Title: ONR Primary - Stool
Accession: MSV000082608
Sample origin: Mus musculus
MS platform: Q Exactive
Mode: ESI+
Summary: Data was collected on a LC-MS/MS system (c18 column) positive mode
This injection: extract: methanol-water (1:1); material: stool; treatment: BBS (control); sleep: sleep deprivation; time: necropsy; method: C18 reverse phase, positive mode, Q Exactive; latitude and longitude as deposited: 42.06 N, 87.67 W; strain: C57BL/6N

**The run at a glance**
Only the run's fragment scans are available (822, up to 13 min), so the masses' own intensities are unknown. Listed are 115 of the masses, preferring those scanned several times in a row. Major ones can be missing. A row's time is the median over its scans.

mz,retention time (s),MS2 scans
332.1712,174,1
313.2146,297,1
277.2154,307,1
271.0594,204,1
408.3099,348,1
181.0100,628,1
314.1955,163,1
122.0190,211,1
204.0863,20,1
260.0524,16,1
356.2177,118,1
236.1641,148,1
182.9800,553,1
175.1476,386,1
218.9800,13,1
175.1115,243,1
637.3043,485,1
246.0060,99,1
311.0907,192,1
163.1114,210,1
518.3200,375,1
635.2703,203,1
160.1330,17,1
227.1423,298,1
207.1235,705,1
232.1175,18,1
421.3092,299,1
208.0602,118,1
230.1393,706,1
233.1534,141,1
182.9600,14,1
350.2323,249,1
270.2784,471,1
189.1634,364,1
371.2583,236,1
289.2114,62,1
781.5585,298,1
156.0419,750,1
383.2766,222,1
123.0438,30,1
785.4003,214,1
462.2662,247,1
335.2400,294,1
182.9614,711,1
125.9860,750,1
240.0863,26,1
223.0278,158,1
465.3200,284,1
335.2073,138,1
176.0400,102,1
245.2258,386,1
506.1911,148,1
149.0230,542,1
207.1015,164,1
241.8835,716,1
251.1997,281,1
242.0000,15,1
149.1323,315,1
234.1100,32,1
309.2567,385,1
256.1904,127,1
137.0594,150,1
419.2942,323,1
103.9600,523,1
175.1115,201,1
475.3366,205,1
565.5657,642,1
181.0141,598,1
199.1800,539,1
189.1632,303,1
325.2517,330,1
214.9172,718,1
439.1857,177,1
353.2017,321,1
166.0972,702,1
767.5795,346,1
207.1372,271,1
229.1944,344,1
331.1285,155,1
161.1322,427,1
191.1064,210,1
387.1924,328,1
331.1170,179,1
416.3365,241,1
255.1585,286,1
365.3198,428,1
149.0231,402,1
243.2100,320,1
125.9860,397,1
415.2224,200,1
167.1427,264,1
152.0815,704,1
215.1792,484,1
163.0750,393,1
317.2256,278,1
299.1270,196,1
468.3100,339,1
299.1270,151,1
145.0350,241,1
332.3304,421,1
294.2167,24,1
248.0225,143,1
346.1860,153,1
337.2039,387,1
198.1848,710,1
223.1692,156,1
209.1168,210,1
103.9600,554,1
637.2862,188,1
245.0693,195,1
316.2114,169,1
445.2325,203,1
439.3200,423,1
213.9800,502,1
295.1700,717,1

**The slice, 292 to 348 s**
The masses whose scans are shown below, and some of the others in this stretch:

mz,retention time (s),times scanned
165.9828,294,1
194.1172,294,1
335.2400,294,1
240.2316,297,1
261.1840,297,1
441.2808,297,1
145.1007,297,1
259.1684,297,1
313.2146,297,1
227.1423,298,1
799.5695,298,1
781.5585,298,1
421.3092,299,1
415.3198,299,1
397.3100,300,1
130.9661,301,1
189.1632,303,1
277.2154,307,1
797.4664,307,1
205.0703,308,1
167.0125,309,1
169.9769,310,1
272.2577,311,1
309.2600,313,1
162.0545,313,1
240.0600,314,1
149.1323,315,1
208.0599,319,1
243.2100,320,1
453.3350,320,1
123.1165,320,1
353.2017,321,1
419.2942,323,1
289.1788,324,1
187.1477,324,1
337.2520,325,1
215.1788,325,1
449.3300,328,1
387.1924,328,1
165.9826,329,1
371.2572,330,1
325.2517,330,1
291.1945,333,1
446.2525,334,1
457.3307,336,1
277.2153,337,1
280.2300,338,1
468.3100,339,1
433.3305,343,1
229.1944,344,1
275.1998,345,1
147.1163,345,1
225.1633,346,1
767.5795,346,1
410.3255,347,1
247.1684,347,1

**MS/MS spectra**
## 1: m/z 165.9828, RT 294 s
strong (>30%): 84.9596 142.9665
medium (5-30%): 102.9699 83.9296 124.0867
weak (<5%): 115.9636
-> Reads as inorganic or metal-containing ion.

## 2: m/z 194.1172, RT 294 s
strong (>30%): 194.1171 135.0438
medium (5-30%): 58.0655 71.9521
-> [M]+ of C11H16NO2; a weak lead is (4-carboxyphenyl)methyl-trimethylazanium, C[N+](C)(C)Cc1ccc(C(=O)O)cc1 or something close to it.
Possible structures for C11H16NO2 [M]+ (probability):
- (4-carboxyphenyl)methyl-trimethylazanium, C[N+](C)(C)Cc1ccc(C(=O)O)cc1: 0.49
- (3-carboxyphenyl)methyl-trimethylazanium, C[N+](C)(C)Cc1cccc(C(=O)O)c1: 0.06
- not listed: 0.45
Peak assignments:
- 194.1171: precursor
- 135.0438: C8H7O2+ loss of C3H9N
- 58.0655: C3H8N+ loss of C8H8O2

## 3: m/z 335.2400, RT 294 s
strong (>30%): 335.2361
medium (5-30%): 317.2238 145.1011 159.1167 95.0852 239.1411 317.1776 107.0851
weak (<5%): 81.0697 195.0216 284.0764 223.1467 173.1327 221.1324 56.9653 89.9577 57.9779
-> By mass alone: 173.1327 C13H17+, 159.1167 C12H15+, 145.1011 C11H13+, 107.0851 C8H11+, 95.0852 C7H11+, 81.0697 C6H9+.

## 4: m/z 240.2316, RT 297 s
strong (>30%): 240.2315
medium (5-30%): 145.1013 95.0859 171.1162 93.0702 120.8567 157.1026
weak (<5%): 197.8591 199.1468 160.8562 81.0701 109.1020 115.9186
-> The ion is C15H30NO+. A better scan would help confirm this.

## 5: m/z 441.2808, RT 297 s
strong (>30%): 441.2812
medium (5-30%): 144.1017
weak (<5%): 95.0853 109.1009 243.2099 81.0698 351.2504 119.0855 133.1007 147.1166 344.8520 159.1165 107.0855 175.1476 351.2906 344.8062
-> Best ion formula, uncertain: C20H43NO7P+. What was isolated is the M+1 isotope of that ion.

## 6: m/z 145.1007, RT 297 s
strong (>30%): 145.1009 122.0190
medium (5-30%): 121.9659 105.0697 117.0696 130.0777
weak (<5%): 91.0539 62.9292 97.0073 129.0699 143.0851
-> The ion is C11H13+. A better scan would help confirm this.

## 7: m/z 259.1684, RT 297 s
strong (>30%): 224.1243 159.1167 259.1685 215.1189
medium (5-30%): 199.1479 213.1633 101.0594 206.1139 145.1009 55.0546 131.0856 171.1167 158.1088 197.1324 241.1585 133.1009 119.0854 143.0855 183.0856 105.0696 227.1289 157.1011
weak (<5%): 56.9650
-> The ion is C17H23O2+.

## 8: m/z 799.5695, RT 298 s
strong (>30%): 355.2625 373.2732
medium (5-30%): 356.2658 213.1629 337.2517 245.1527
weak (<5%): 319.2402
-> Best ion formula, uncertain: C48H79O9+. This ion alone may not settle the call.
Peak assignments:
- 373.2732: C24H37O3+
- 355.2625: C24H35O2+
- 337.2517: C24H33O+
- 319.2402: C24H31+
- 245.1527: C16H21O2+
- 213.1629: C16H21+

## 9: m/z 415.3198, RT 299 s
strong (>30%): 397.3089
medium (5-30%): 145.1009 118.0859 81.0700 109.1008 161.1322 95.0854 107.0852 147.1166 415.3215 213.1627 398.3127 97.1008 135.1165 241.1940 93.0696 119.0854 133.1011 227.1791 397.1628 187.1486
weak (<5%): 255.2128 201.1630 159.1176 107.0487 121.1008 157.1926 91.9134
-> [M+H-2H2O]+ of C27H46O5; a weak lead is trihydroxycholestanoic acid, CC(CCCC(C)C1CCC2C3C(O)CC4CC(O)CCC4(C)C3CC(O)C12C)C(=O)O or something close to it. Likely class: Steroids and steroid derivatives.
Possible structures for C27H46O5 [M+H-2H2O]+ (probability):
- trihydroxycholestanoic acid, CC(CCCC(C)C1CCC2C3C(O)CC4CC(O)CCC4(C)C3CC(O)C12C)C(=O)O: 0.16
- CCC1C(O)C2C(CC(O)C3(C)C(C(C)CC(C)C(=O)O)CCC23)C2(C)CCC(O)CC12: 0.03
- not listed: 0.81
Peak assignments:
- 415.3215: precursor
- 397.3089: C27H41O2+ loss of H2O
- 241.1940: C18H25+ loss of C9H18O3
- 227.1791: C17H23+ loss of C10H20O3
- 213.1627: C16H21+
- 201.1630: C15H21+
- 187.1486: C14H19+
- 161.1322: C12H17+
- 147.1166: C11H15+
- 145.1009: C11H13+
- 135.1165: C10H15+
- 133.1011: C10H13+
- 121.1008: C9H13+
- 119.0854: C9H11+
- 109.1008: C8H13+
- 107.0852: C8H11+
- 107.0487: C7H7O+
- 97.1008: C7H13+
- 95.0854: C7H11+
- 93.0696: C7H9+
- 81.0700: C6H9+

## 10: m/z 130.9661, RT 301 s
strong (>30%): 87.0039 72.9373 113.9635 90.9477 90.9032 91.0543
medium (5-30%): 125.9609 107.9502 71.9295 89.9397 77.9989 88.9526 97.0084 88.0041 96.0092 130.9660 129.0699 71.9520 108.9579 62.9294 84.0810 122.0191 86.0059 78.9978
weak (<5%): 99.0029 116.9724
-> Reads as inorganic or metal-containing ion.

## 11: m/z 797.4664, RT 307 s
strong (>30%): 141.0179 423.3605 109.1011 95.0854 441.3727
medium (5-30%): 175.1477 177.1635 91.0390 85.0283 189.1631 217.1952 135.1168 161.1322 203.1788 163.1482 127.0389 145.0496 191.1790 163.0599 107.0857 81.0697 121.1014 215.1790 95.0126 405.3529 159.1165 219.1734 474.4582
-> [M+H]+ of C42H68O14; a weak lead is Soyasaponin III, CC1(C)CC(O)C2(C)CCC3(C)C(=CCC4C5(C)CCC(OC6OC(C(=O)O)C(O)C(O)C6OC6OC(CO)C(O)C(O)C6O)C(C)(CO)C5CCC43C)C2C1 or something close to it.
Possible structures for C42H68O14 [M+H]+ (probability):
- Soyasaponin III, CC1(C)CC(O)C2(C)CCC3(C)C(=CCC4C5(C)CCC(OC6OC(C(=O)O)C(O)C(O)C6OC6OC(CO)C(O)C(O)C6O)C(C)(CO)C5CCC43C)C2C1: 0.29
- not listed: 0.71
Peak assignments:
- 441.3727: C30H49O2+
- 423.3605: C30H47O+
- 219.1734: C15H23O+
- 217.1952: C16H25+
- 215.1790: C16H23+
- 203.1788: C15H23+
- 191.1790: C14H23+
- 189.1631: C14H21+
- 177.1635: C13H21+
- 175.1477: C13H19+
- 163.1482: C12H19+
- 163.0599: C6H11O5+
- 161.1322: C12H17+
- 159.1165: C12H15+
- 145.0496: C6H9O4+
- 141.0179: C6H5O4+
- 135.1168: C10H15+
- 127.0389: C6H7O3+
- 121.1014: C9H13+
- 109.1011: C8H13+
- 107.0857: C8H11+
- 95.0854: C7H11+
- 95.0126: C5H3O2+
- 91.0390: C3H7O3+
- 85.0283: C4H5O2+
- 81.0697: C6H9+

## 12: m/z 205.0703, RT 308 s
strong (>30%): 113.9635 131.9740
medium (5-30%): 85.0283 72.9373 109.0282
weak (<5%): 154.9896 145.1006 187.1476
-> Best ion formula, uncertain: C8H13O6+. The call may need more than this one scan. Much of the strong signal is not assigned to this ion.

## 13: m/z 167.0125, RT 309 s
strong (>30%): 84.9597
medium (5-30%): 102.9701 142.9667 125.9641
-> Reads as inorganic or metal-containing ion.

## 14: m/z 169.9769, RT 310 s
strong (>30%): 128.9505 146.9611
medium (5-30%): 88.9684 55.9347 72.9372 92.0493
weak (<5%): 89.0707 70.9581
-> Reads as inorganic or metal-containing ion.

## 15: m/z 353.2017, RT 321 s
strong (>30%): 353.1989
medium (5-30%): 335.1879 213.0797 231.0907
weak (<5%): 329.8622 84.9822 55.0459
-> Reads as metal adduct ion.

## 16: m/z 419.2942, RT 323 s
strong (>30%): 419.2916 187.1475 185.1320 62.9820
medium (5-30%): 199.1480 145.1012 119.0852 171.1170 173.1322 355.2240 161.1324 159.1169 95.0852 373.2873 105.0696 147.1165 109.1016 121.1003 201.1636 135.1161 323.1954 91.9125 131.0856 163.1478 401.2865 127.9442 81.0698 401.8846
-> The ion is C29H39O2+.
Peak assignments:
- 419.2916: precursor
- 373.2873: C28H37+ loss of CH2O2
- 201.1636: C15H21+
- 199.1480: C15H19+
- 187.1475: C14H19+
- 185.1320: C14H17+
- 173.1322: C13H17+
- 171.1170: C13H15+
- 163.1478: C12H19+
- 161.1324: C12H17+
- 159.1169: C12H15+
- 147.1165: C11H15+
- 145.1012: C11H13+
- 135.1161: C10H15+
- 131.0856: C10H11+
- 121.1003: C9H13+
- 119.0852: C9H11+
- 109.1016: C8H13+
- 105.0696: C8H9+
- 95.0852: C7H11+
- 81.0698: C6H9+

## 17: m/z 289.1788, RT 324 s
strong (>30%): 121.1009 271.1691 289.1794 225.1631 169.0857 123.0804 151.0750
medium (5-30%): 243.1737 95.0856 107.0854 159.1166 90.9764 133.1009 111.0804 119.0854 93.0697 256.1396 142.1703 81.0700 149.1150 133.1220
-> The ion is C18H25O3+.
Peak assignments:
- 289.1794: precursor
- 271.1691: C18H23O2+ loss of H2O
- 243.1737: C17H23O+ loss of CH2O2
- 225.1631: C17H21+ loss of CH2O2 + H2O
- 169.0857: C9H13O3+ loss of C9H12
- 159.1166: C12H15+ loss of C6H10O3
- 151.0750: C9H11O2+ loss of C9H14O
- 133.1220: C7H17O2+ loss of C11H8O
- 133.1009: C10H13+ loss of C8H12O3
- 123.0804: C8H11O+ loss of C10H14O2
- 121.1009: C9H13+ loss of C9H12O3
- 119.0854: C9H11+ loss of C9H14O3
- 111.0804: C7H11O+ loss of C11H14O2
- 107.0854: C8H11+ loss of C10H14O3
- 95.0856: C7H11+ loss of C11H14O3
- 93.0697: C7H9+ loss of C11H16O3
- 81.0700: C6H9+

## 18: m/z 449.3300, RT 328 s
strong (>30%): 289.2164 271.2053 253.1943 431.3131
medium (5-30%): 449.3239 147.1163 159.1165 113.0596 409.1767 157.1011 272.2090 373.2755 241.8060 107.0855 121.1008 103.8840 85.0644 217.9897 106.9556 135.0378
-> By mass alone: 159.1165 C12H15+, 157.1011 C12H13+, 147.1163 C11H15+, 121.1008 C9H13+, 113.0596 C6H9O2+, 107.0855 C8H11+, 85.0644 C5H9O+.

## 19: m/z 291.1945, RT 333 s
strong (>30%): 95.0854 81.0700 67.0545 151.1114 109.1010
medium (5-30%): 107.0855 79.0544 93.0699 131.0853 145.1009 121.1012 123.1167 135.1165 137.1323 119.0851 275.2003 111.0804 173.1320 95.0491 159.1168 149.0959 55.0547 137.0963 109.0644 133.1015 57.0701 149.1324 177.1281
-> The ion is C18H27O3+.
Peak assignments:
- 177.1281: C12H17O+ loss of C6H10O2
- 173.1320: C13H17+ loss of C5H10O3
- 159.1168: C12H15+ loss of C6H12O3
- 151.1114: C10H15O+ loss of C8H12O2
- 149.1324: C11H17+ loss of C7H10O3
- 149.0959: C10H13O+ loss of C8H14O2
- 145.1009: C11H13+ loss of C7H14O3
- 137.1323: C10H17+ loss of C8H10O3
- 137.0963: C9H13O+ loss of C9H14O2
- 135.1165: C10H15+ loss of C8H12O3
- 133.1015: C10H13+ loss of C8H14O3
- 131.0853: C10H11+ loss of C8H16O3
- 123.1167: C9H15+ loss of C9H12O3
- 121.1012: C9H13+ loss of C9H14O3
- 119.0851: C9H11+ loss of C9H16O3
- 111.0804: C7H11O+ loss of C11H16O2
- 109.1010: C8H13+ loss of C10H14O3
- 109.0644: C7H9O+ loss of C11H18O2
- 107.0855: C8H11+ loss of C10H16O3
- 95.0854: C7H11+ loss of C11H16O3
- 95.0491: C6H7O+ loss of C12H20O2
- 93.0699: C7H9+ loss of C11H18O3
- 81.0700: C6H9+
- 79.0544: C6H7+
- 67.0545: C5H7+
- 57.0701: C4H9+
- 55.0547: C4H7+

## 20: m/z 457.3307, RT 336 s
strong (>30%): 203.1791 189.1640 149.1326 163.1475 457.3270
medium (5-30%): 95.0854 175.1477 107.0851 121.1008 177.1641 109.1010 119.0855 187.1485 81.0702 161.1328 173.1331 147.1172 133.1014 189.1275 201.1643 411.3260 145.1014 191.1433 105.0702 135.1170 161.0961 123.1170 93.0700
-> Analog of 3-Hydroxy-11-ursen-28,13-olide (CC1CCC23CCC4(C)C5(C)CCC6C(C)(C)C(O)CCC6(C)C5C=CC4(OC2=O)C3C1C); mass difference +1.9793, +O -CH2. So [M+H]+ of C29H44O4. The formula is firmer than the structure.
Peak assignments:
- 457.3270: precursor
- 411.3260: C28H43O2+ loss of CH2O2
- 203.1791: C15H23+
- 201.1643: C15H21+
- 191.1433: C13H19O+
- 189.1640: C14H21+
- 189.1275: C13H17O+
- 187.1485: C14H19+
- 177.1641: C13H21+
- 175.1477: C13H19+
- 173.1331: C13H17+
- 163.1475: C12H19+
- 161.1328: C12H17+
- 161.0961: C11H13O+
- 149.1326: C11H17+
- 147.1172: C11H15+
- 145.1014: C11H13+
- 135.1170: C10H15+
- 133.1014: C10H13+
- 123.1170: C9H15+
- 121.1008: C9H13+
- 119.0855: C9H11+
- 109.1010: C8H13+
- 107.0851: C8H11+
- 105.0702: C8H9+
- 95.0854: C7H11+
- 93.0700: C7H9+
- 81.0702: C6H9+

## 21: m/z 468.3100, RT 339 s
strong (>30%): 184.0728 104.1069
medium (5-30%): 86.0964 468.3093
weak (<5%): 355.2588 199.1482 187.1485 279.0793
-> The ion is C22H47NO7P+. Likely class: Glycerophospholipids.
Peak assignments:
- 468.3093: precursor
- 355.2588: C17H40O5P+ loss of C5H7NO2
- 199.1482: C15H19+
- 187.1485: C14H19+
- 184.0728: C5H15NO4P+
- 104.1069: C5H14NO+
- 86.0964: C5H12N+

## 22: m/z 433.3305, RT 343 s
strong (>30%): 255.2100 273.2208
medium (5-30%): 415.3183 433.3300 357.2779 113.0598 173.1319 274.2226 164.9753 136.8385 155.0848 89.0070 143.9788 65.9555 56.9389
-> The ion is C27H45O4+.
Peak assignments:
- 433.3300: precursor
- 415.3183: C27H43O3+ loss of H2O
- 357.2779: C24H37O2+ loss of C3H8O2
- 273.2208: C19H29O+ loss of C8H16O3
- 255.2100: C19H27+ loss of C8H18O4
- 173.1319: C13H17+
- 155.0848: C12H11+
- 113.0598: C6H9O2+

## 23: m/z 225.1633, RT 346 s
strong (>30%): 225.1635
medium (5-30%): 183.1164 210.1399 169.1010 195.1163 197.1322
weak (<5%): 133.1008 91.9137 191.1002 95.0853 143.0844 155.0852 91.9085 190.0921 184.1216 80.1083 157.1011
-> The ion is C17H21+.
Peak assignments:
- 225.1635: precursor
- 210.1399: C16H18+•
- 197.1322: C15H17+ loss of C2H4
- 195.1163: C15H15+ loss of C2H6
- 183.1164: C14H15+ loss of C3H6
- 169.1010: C13H13+ loss of C4H8
- 157.1011: C12H13+ loss of C5H8
- 155.0852: C12H11+ loss of C5H10
- 143.0844: C11H11+ loss of C6H10
- 133.1008: C10H13+ loss of C7H8
- 95.0853: C7H11+ loss of C10H10

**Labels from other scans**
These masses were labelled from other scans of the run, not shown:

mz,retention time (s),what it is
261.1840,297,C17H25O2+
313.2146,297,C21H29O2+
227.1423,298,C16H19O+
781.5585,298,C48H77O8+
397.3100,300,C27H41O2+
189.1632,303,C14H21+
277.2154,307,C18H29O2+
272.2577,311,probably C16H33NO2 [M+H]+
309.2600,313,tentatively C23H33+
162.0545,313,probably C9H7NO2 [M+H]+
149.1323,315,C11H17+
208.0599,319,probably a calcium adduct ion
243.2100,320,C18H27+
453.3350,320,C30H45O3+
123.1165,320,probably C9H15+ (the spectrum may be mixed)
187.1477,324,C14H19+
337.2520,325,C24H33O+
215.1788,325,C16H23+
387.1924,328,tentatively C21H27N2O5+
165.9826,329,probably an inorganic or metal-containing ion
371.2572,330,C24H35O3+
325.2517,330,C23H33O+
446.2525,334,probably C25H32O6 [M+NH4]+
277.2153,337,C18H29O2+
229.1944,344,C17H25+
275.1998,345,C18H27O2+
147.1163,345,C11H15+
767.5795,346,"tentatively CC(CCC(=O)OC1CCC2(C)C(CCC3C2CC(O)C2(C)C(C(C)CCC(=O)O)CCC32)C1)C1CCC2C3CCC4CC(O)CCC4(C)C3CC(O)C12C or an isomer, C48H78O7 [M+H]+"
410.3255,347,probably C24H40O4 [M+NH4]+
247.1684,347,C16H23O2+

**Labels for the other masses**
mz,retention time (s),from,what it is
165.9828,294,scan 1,probably an inorganic or metal-containing ion
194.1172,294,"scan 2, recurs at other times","tentatively (4-carboxyphenyl)methyl-trimethylazanium or an isomer, C11H16NO2 [M]+, usually a lab contaminant (perhaps background, or a peak's tail)"
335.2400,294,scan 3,unlabelled
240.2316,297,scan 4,probably C15H30NO+
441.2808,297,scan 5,perhaps an isotope peak of C20H43NO7P+
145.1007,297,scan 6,probably C11H13+
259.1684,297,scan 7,probably C17H23O2+
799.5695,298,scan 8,tentatively C48H79O9+
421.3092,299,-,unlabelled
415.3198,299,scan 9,"tentatively trihydroxycholestanoic acid or an isomer, C27H46O5 [M+H-2H2O]+"
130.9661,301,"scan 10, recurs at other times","probably an inorganic or metal-containing ion (perhaps background, or a peak's tail)"
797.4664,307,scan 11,"tentatively Soyasaponin III or an isomer, C42H68O14 [M+H]+"
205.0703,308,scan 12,tentatively C8H13O6+ (the spectrum may be mixed)
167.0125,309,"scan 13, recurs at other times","probably an inorganic or metal-containing ion (perhaps background, or a peak's tail)"
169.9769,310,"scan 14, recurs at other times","probably an inorganic or metal-containing ion (perhaps background, or a peak's tail)"
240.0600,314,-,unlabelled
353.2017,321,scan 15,probably a metal adduct ion
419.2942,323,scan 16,C29H39O2+
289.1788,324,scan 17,C18H25O3+
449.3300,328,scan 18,unlabelled
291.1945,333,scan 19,C18H27O3+
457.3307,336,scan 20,probably C29H44O4 [M+H]+
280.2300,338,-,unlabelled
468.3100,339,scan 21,C22H47NO7P+
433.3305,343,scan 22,C27H45O4+
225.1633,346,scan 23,C17H21+